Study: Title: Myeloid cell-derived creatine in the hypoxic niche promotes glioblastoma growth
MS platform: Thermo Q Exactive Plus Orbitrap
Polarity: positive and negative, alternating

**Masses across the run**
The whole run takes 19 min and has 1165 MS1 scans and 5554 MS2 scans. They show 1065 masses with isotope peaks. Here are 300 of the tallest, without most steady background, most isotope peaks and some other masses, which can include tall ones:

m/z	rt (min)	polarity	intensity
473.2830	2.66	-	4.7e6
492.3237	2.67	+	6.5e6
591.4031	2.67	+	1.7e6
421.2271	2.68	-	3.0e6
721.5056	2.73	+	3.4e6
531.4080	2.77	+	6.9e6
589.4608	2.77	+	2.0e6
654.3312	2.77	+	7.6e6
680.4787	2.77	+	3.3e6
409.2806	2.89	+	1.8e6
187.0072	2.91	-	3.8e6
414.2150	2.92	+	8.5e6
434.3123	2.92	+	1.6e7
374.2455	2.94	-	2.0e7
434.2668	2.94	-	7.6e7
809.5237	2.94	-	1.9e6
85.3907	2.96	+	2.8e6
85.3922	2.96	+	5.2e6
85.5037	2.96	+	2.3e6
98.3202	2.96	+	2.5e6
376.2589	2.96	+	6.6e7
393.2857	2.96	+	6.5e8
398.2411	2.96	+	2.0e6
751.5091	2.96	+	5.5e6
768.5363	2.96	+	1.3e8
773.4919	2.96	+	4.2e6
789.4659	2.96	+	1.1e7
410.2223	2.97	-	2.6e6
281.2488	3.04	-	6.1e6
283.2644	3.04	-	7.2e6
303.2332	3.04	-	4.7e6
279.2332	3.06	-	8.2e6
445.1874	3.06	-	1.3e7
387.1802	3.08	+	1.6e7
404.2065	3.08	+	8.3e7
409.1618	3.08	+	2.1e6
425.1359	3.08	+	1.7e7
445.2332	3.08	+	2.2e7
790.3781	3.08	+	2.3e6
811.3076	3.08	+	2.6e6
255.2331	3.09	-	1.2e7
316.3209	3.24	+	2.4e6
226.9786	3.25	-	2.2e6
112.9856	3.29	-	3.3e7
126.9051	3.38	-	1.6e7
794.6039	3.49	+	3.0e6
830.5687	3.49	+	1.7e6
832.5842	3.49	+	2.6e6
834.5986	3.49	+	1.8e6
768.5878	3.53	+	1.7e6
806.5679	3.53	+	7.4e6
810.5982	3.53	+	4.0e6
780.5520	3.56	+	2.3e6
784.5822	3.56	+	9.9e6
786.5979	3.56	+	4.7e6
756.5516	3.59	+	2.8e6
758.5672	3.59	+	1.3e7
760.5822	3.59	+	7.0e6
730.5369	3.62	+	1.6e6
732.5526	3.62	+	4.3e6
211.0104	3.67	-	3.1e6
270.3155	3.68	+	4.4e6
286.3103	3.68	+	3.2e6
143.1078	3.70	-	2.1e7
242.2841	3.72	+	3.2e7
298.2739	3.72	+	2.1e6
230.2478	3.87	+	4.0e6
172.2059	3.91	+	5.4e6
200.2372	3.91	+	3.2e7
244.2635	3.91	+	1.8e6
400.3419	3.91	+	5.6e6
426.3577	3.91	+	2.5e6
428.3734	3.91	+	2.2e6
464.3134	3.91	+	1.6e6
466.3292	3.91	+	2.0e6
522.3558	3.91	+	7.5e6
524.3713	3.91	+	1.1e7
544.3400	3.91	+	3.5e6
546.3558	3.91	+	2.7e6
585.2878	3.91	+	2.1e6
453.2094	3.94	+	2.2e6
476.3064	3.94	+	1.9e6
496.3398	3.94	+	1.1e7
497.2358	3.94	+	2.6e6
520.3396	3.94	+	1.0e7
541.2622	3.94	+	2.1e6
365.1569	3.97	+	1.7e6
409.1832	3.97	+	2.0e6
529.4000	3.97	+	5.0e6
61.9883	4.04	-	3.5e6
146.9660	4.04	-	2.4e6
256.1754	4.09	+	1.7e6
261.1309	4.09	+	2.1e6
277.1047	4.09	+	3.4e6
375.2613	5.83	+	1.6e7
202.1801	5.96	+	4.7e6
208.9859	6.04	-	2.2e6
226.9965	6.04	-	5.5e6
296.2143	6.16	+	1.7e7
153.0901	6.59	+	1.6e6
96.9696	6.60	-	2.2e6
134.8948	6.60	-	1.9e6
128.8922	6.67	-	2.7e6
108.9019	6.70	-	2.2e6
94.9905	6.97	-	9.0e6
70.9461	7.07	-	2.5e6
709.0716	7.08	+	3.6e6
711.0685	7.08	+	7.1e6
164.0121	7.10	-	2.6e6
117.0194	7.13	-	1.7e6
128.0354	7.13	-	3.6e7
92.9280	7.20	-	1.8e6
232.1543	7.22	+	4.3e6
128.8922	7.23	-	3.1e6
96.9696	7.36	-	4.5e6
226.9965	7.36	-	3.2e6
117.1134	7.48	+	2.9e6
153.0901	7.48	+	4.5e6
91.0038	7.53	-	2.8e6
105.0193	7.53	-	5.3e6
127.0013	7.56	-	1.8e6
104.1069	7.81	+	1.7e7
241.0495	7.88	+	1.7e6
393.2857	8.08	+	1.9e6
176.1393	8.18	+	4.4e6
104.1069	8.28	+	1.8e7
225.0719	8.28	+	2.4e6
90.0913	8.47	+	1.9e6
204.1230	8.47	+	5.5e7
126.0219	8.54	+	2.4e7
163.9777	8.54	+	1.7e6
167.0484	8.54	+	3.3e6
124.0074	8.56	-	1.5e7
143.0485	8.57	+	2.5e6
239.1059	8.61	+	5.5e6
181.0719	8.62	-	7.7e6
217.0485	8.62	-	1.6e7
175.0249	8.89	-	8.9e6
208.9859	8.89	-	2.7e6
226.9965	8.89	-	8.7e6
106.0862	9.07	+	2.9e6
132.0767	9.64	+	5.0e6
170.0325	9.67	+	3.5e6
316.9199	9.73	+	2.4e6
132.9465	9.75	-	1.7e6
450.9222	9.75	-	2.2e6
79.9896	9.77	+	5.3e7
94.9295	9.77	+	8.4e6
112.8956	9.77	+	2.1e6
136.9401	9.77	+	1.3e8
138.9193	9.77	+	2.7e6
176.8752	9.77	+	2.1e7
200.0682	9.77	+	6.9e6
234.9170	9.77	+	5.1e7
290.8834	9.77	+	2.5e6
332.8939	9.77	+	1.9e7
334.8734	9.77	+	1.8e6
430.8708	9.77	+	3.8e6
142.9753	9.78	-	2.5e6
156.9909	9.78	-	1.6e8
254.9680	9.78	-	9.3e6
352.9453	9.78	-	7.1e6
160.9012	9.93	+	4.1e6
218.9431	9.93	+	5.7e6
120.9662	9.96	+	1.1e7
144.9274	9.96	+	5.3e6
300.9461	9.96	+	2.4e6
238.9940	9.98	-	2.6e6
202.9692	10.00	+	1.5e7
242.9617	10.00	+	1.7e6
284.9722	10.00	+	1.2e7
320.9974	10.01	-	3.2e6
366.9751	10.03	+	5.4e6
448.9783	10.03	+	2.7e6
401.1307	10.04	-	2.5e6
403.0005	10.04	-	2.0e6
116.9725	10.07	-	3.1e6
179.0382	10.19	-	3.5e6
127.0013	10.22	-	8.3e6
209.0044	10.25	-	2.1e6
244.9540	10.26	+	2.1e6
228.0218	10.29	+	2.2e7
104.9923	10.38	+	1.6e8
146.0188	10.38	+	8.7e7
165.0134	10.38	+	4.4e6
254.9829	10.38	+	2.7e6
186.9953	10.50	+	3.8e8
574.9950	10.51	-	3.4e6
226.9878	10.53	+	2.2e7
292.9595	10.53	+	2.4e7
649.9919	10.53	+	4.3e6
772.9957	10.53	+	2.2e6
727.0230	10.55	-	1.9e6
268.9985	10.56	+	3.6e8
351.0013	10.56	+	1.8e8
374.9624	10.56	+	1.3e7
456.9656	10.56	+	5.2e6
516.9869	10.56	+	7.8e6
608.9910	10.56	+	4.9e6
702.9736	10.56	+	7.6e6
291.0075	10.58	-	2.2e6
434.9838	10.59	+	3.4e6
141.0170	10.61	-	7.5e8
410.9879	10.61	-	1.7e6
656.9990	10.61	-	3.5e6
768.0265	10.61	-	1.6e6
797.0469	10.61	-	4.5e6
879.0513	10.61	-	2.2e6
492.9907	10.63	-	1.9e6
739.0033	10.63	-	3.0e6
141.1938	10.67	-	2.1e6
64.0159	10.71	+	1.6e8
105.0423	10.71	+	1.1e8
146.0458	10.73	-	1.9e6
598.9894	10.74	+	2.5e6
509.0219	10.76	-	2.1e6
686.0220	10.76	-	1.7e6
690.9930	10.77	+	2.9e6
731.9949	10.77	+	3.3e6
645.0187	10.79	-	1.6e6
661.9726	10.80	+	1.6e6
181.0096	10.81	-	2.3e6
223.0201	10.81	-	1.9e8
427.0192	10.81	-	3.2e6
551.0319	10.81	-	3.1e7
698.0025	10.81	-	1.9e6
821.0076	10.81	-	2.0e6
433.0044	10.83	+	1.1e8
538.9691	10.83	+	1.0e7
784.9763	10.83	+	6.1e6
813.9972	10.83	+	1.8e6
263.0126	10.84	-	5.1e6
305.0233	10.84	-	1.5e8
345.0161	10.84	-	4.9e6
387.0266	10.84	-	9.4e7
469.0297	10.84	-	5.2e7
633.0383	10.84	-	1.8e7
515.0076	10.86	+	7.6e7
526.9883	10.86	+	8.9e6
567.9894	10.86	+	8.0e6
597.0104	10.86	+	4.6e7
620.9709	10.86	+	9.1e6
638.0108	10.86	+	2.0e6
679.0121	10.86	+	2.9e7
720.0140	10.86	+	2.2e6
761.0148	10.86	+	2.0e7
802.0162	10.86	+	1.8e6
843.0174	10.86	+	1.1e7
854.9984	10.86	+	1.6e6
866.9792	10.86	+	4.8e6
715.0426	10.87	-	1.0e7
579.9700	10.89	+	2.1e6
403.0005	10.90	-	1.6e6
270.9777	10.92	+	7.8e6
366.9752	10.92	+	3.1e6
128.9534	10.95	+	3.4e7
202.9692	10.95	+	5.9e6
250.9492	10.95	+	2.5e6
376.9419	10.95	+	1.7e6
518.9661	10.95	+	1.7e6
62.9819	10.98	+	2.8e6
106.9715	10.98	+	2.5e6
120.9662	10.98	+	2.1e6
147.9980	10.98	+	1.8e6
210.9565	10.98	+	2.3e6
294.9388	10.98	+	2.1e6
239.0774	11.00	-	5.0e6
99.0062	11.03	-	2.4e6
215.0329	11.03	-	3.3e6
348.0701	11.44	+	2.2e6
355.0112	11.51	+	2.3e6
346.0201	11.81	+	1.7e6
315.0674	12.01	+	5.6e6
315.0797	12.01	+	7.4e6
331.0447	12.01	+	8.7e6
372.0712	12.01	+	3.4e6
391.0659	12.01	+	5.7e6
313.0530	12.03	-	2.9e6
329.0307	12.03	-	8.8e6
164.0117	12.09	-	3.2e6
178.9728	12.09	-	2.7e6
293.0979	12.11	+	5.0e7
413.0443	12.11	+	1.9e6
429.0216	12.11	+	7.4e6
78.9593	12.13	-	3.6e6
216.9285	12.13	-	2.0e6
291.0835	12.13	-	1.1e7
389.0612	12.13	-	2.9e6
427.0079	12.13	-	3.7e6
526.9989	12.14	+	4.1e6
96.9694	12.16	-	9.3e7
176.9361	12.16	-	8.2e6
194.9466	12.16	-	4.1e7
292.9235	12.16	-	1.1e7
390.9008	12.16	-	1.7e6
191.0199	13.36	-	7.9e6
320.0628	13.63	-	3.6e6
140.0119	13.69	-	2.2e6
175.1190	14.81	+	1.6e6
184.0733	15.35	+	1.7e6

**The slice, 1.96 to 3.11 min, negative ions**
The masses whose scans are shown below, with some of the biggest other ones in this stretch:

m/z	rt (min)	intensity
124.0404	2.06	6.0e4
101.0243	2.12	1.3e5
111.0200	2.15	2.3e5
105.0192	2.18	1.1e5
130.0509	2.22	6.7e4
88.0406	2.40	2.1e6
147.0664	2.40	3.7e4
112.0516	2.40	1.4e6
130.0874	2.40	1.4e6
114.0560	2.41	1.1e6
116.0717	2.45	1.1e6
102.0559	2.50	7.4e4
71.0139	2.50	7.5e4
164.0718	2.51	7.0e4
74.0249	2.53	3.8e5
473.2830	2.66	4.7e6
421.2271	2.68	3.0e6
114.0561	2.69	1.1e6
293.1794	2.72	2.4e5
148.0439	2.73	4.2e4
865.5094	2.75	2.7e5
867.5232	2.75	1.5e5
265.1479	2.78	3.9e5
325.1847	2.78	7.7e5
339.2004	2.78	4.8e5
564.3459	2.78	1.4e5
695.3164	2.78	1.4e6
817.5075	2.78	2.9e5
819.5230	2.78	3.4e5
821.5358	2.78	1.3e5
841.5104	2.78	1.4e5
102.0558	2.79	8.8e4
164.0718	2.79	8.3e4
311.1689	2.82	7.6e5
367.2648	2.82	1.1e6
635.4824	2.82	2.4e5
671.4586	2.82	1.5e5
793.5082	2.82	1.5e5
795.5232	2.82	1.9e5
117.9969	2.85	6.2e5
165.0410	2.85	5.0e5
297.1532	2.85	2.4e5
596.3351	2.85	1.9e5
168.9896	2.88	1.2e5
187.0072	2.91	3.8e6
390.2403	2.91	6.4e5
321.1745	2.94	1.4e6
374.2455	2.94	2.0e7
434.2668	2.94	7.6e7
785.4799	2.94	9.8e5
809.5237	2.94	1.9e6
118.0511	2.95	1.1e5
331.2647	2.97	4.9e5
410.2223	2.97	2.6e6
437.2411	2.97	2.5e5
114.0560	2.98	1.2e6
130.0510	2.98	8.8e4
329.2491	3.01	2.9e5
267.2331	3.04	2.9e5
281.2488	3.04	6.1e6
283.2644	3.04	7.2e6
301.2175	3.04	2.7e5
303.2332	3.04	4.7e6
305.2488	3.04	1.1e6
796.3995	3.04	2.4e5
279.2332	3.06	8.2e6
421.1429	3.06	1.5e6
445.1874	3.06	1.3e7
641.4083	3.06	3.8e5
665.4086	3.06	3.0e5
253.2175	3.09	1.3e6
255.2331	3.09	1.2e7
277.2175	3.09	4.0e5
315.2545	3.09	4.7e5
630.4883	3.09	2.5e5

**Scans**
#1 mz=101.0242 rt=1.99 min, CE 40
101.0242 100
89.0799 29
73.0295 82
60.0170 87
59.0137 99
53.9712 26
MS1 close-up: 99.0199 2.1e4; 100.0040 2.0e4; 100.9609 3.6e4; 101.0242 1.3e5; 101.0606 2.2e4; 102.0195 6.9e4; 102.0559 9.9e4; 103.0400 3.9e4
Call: Ion formula probably C4H5O3-. Confidence 0.81.
Peaks:
m/z 101.0242 C4H5O3- precursor
m/z 73.0295 C3H5O2-
m/z 59.0137 C2H3O2-

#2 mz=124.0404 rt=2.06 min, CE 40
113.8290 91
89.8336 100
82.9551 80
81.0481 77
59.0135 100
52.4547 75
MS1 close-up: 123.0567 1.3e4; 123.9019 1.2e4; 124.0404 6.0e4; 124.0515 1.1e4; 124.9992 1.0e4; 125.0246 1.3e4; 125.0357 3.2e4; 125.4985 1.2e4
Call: Ion formula probably C6H6NO2-. Much of the strong signal is not assigned to this ion.

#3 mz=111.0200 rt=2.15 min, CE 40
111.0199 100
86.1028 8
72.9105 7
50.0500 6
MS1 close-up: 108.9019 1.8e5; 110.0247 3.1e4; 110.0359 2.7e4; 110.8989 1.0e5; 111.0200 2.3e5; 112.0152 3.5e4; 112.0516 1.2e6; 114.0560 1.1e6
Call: Ion formula probably C4H3N2O2-.

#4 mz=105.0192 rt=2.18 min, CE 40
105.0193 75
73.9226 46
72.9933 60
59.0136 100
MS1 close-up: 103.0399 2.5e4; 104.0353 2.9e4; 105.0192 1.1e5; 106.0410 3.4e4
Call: The ion is C3H5O4-. Confidence 1.00.
Peaks:
m/z 105.0193 C3H5O4- precursor
m/z 72.9933 C2HO3-
m/z 59.0136 C2H3O2-

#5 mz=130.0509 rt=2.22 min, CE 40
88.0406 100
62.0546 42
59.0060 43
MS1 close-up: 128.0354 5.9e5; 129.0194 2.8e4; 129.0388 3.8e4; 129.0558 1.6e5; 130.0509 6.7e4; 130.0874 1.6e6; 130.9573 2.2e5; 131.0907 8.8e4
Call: Ion C5H8NO3-, likely [M-H]- of C5H9NO3; structure open. Confidence 0.81. The spectrum may be mixed.
Chance of each structure for C5H9NO3 [M-H]-:
N-acetylalanine, CC(=O)NC(C)C(=O)O 0.39
N-Acetyl-beta-alanine, CC(=O)NCCC(=O)O 0.17
2-(1-hydroxyethenylamino)propanoic acid, C=C(O)NC(C)C(=O)O 0.10
other 0.34
Peaks:
m/z 88.0406 C3H6NO2-

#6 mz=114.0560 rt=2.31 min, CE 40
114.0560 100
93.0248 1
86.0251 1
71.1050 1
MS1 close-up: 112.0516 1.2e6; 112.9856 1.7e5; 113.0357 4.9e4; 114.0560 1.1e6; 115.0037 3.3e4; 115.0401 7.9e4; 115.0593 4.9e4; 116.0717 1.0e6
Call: Ion C5H8NO2-, likely [M-H]- of C5H9NO2; structure open.

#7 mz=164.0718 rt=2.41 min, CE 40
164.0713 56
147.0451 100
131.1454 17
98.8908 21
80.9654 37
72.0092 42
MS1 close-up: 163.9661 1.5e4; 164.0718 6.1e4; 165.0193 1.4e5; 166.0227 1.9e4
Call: Tentatively Phenylalanine, NC(Cc1ccccc1)C(=O)O or a related isomer (C9H11NO2, [M-H]-). Confidence 0.66. Likely class: Carboxylic acids and derivatives.
Chance of each structure for C9H11NO2 [M-H]-:
Phenylalanine, NC(Cc1ccccc1)C(=O)O 0.43
other 0.57
Peaks:
m/z 164.0713 C9H10NO2- precursor
m/z 147.0451 C9H7O2-
m/z 72.0092 C2H2NO2-

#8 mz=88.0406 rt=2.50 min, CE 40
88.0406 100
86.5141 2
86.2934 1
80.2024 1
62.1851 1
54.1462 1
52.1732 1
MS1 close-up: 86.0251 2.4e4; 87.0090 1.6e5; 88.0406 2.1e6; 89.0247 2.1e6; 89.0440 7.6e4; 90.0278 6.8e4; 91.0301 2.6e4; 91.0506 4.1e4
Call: Ion formula probably C3H6NO2-. Possibly formed in the source.

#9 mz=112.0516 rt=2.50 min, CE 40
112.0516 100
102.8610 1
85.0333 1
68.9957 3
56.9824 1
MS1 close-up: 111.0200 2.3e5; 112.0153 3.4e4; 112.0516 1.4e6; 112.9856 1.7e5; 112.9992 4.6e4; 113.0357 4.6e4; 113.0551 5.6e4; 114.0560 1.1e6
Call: Ion formula probably C4H6N3O-.

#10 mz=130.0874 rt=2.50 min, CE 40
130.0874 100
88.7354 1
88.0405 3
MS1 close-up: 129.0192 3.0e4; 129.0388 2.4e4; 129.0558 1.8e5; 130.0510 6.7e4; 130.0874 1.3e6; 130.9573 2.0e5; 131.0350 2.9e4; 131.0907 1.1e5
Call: The ion is C6H12NO2-. This scan alone may not settle the call. Confidence 0.98.
Peaks:
m/z 130.0874 C6H12NO2- precursor
m/z 88.0405 C3H6NO2-

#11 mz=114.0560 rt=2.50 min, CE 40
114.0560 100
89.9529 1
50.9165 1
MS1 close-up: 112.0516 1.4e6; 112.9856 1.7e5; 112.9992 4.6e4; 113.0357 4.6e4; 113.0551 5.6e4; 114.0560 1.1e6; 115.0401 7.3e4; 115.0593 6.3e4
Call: Ion formula probably C5H8NO2-. This scan alone may not settle the call.

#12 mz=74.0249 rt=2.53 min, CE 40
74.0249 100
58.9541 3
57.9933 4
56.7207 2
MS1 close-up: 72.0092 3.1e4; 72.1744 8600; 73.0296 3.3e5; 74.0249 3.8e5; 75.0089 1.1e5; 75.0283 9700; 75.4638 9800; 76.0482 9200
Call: Ion formula probably C2H4NO2-.

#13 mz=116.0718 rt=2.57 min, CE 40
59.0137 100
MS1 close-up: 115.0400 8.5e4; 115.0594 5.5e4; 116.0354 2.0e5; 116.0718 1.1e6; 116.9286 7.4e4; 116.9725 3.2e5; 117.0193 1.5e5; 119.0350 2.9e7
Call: The ion is C5H10NO2-. Confidence 1.00.
Peaks:
m/z 59.0137 C2H3O2-

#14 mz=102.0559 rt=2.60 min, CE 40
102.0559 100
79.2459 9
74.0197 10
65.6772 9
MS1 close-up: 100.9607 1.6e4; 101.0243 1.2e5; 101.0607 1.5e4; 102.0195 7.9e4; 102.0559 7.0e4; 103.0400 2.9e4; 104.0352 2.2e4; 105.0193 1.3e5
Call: The ion is C4H8NO2-. This scan alone may not settle the call. The spectrum may be mixed.

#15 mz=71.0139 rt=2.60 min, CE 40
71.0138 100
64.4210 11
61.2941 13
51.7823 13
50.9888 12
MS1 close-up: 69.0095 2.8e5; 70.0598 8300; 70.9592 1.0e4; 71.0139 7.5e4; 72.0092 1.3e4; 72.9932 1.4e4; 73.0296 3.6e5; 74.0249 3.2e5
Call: The ion is C3H3O2-. Possibly formed in the source.

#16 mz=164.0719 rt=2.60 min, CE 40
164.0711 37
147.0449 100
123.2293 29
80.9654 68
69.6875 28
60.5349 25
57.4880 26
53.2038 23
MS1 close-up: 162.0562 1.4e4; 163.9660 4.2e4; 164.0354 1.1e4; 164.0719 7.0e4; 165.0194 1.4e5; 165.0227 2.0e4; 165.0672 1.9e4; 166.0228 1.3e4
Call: Ion C9H10NO2-, likely [M-H]- of C9H11NO2; structure open. Much of the strong signal is not assigned to this ion.

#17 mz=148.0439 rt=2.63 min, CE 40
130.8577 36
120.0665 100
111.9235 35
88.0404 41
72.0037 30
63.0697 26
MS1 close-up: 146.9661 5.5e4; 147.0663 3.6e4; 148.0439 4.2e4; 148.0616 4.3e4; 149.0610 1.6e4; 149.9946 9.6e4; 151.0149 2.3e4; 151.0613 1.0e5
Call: The ion is C5H10NO2S-. This scan alone may not settle the call. Much of the strong signal is not assigned to this ion. The spectrum may be mixed.

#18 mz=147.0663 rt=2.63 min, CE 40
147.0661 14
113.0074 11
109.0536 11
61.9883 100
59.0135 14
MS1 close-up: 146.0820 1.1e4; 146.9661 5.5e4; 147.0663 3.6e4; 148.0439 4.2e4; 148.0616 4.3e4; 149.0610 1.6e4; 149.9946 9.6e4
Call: The ion is C6H11O4-. Much of the strong signal is not assigned to this ion. The spectrum may be mixed.

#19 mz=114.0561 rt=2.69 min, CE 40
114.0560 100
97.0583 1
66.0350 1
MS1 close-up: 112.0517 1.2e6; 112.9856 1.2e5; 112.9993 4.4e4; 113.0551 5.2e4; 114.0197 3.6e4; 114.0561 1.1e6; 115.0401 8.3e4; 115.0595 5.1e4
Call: Ion C5H8NO2-, likely [M-H]- of C5H9NO2; structure open. This scan alone may not settle the call. Confidence 0.83.
Chance of each structure for C5H9NO2 [M-H]-:
2-(2-methyloxiran-2-yl)acetamide, CC1(CC(N)=O)CO1 0.08
3-ethyl-1-hydroxyazetidin-2-one, CCC1CN(O)C1=O 0.03
other 0.89
Peaks:
m/z 114.0560 C5H8NO2- precursor
m/z 66.0350 C4H4N-

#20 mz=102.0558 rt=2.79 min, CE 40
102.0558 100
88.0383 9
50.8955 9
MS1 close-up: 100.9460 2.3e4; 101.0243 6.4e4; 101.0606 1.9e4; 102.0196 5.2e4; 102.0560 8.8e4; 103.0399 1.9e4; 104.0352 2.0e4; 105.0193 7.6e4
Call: Ion formula probably C4H8NO2-. This scan alone may not settle the call.

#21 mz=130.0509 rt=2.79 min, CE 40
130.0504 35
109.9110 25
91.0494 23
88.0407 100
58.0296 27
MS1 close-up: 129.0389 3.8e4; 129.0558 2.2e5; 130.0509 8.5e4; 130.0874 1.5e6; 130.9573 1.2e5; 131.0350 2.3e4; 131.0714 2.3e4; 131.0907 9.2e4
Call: Tentatively N-acetylalanine, CC(=O)NC(C)C(=O)O or a related isomer (C5H9NO3, [M-H]-). Confidence 0.52. Likely class: Carboxylic acids and derivatives. The spectrum may be mixed.
Chance of each structure for C5H9NO3 [M-H]-:
N-acetylalanine, CC(=O)NC(C)C(=O)O 0.48
2-(1-hydroxyethenylamino)propanoic acid, C=C(O)NC(C)C(=O)O 0.18
N-Acetyl-beta-alanine, CC(=O)NCCC(=O)O 0.12
other 0.22
Peaks:
m/z 130.0504 C5H8NO3- precursor
m/z 88.0407 C3H6NO2-
m/z 58.0296 C2H4NO-

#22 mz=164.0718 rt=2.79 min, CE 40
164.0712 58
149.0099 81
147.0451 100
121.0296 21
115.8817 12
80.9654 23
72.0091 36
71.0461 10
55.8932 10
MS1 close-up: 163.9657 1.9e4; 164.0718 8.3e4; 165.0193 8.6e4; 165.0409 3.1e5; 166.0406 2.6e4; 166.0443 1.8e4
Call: [M-H]- of C9H11NO2: Phenylalanine, NC(Cc1ccccc1)C(=O)O. Confidence 0.93. Likely class: Carboxylic acids and derivatives.
Chance of each structure for C9H11NO2 [M-H]-:
Phenylalanine, NC(Cc1ccccc1)C(=O)O 0.93
other 0.07
Peaks:
m/z 164.0712 C9H10NO2- precursor
m/z 147.0451 C9H7O2-
m/z 121.0296 C7H5O2-
m/z 72.0091 C2H2NO2-

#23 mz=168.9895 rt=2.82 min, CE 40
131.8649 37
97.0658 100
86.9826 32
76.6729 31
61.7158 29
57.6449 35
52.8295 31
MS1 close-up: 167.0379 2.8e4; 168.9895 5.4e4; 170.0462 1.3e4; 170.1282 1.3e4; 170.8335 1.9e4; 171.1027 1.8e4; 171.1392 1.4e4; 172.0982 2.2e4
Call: Reads as inorganic or metal-containing ion. This scan alone may not settle the call. Confidence 0.78.

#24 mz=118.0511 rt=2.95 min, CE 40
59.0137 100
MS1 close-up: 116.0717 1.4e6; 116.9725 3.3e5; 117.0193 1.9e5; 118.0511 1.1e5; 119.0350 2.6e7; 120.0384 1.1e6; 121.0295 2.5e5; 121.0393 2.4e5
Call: Ion C4H8NO3-, likely [M-H]- of C4H9NO3; structure open. Confidence 0.95. Likely class: Carboxylic acids and derivatives.
Chance of each structure for C4H9NO3 [M-H]-:
threonine, CC(O)C(N)C(=O)O 0.44
N-hydroxy-N-(2-hydroxyethyl)acetamide, CC(=O)N(O)CCO 0.09
.gamma.-Amino-.beta.-hydroxybutyric acid, NCC(O)CC(=O)O 0.08
N-ethoxy-N-hydroxyacetamide, CCON(O)C(C)=O 0.08
N-hydroxy-N-(1-hydroxyethyl)acetamide, CC(=O)N(O)C(C)O 0.05
other 0.26
Peaks:
m/z 59.0137 C2H3O2-

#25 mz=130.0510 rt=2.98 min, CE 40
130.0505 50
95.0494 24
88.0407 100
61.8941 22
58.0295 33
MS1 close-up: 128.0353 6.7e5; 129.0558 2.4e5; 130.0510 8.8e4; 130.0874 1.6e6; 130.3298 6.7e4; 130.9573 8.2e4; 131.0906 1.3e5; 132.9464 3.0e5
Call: Tentatively N-acetylalanine, CC(=O)NC(C)C(=O)O or a related isomer (C5H9NO3, [M-H]-). Confidence 0.52. Likely class: Carboxylic acids and derivatives. The spectrum may be mixed.
Chance of each structure for C5H9NO3 [M-H]-:
N-acetylalanine, CC(=O)NC(C)C(=O)O 0.47
2-(1-hydroxyethenylamino)propanoic acid, C=C(O)NC(C)C(=O)O 0.19
N-Acetyl-beta-alanine, CC(=O)NCCC(=O)O 0.16
other 0.18
Peaks:
m/z 130.0505 C5H8NO3- precursor
m/z 88.0407 C3H6NO2-
m/z 58.0295 C2H4NO-

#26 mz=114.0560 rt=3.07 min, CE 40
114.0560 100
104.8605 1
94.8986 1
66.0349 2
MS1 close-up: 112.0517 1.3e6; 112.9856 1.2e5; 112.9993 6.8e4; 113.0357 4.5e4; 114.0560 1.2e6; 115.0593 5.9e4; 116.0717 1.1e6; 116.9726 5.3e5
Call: Ion C5H8NO2-, likely [M-H]- of C5H9NO2; structure open. Confidence 0.89.
Chance of each structure for C5H9NO2 [M-H]-:
O=C1NC1CCCO (in silico) 0.09
N-Allylglycine, C=CCNCC(=O)O 0.05
other 0.86
Peaks:
m/z 114.0560 C5H8NO2- precursor
m/z 66.0349 C4H4N-

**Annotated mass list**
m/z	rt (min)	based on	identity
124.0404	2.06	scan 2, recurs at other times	tentatively C6H6NO2- (the spectrum may be mixed) (perhaps background, or a peak's tail)
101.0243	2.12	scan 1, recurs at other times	tentatively C4H5O3- (perhaps background, or a peak's tail)
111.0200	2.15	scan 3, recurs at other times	tentatively C4H3N2O2- (perhaps background, or a peak's tail)
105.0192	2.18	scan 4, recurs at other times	C3H5O4- (perhaps background, or a peak's tail)
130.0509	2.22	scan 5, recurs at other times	probably C5H9NO3 [M-H]- (the spectrum may be mixed) (perhaps background, or a peak's tail)
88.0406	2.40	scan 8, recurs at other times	tentatively C3H6NO2- (perhaps background, or a peak's tail)
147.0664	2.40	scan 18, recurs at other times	probably C6H11O4- (the spectrum may be mixed) (perhaps background, or a peak's tail)
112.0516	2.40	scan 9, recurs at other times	tentatively C4H6N3O- (perhaps background, or a peak's tail)
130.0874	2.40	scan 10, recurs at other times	probably C6H12NO2- (perhaps background, or a peak's tail)
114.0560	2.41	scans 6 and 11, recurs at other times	probably C5H9NO2 [M-H]- (perhaps background, or a peak's tail)
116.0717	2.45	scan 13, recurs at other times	C5H10NO2- (perhaps background, or a peak's tail)
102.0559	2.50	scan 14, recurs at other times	probably C4H8NO2- (the spectrum may be mixed) (perhaps background, or a peak's tail)
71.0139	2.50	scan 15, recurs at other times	probably C3H3O2- (perhaps background, or a peak's tail)
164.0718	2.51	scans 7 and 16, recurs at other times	tentatively Phenylalanine or an isomer, C9H11NO2 [M-H]- (perhaps background, or a peak's tail)
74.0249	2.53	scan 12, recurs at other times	tentatively C2H4NO2- (perhaps background, or a peak's tail)
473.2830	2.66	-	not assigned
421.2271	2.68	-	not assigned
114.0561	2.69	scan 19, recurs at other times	probably C5H9NO2 [M-H]- (perhaps background, or a peak's tail)
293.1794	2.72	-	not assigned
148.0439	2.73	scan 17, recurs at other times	probably C5H10NO2S- (the spectrum may be mixed) (perhaps background, or a peak's tail)
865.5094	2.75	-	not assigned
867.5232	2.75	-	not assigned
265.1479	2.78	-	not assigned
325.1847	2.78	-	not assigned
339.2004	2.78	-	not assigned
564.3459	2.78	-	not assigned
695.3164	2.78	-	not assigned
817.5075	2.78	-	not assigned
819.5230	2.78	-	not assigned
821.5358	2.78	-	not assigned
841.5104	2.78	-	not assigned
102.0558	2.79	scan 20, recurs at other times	tentatively C4H8NO2- (perhaps background, or a peak's tail)
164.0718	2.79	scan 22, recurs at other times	Phenylalanine, C9H11NO2 [M-H]- (perhaps background, or a peak's tail)
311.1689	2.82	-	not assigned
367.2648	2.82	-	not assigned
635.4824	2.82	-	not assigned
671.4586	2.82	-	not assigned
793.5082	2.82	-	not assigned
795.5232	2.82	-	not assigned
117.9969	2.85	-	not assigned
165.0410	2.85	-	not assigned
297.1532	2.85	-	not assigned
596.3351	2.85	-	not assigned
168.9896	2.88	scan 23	probably an inorganic or metal-containing ion
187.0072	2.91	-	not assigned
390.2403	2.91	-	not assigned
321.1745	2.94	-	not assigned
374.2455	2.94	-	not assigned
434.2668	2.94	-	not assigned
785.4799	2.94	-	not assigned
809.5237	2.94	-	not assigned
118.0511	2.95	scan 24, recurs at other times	probably C4H9NO3 [M-H]- (perhaps background, or a peak's tail)
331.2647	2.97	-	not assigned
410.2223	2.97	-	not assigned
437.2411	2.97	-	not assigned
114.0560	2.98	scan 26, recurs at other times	probably C5H9NO2 [M-H]- (perhaps background, or a peak's tail)
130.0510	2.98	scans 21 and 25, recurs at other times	tentatively N-acetylalanine or an isomer, C5H9NO3 [M-H]- (the spectrum may be mixed) (perhaps background, or a peak's tail)
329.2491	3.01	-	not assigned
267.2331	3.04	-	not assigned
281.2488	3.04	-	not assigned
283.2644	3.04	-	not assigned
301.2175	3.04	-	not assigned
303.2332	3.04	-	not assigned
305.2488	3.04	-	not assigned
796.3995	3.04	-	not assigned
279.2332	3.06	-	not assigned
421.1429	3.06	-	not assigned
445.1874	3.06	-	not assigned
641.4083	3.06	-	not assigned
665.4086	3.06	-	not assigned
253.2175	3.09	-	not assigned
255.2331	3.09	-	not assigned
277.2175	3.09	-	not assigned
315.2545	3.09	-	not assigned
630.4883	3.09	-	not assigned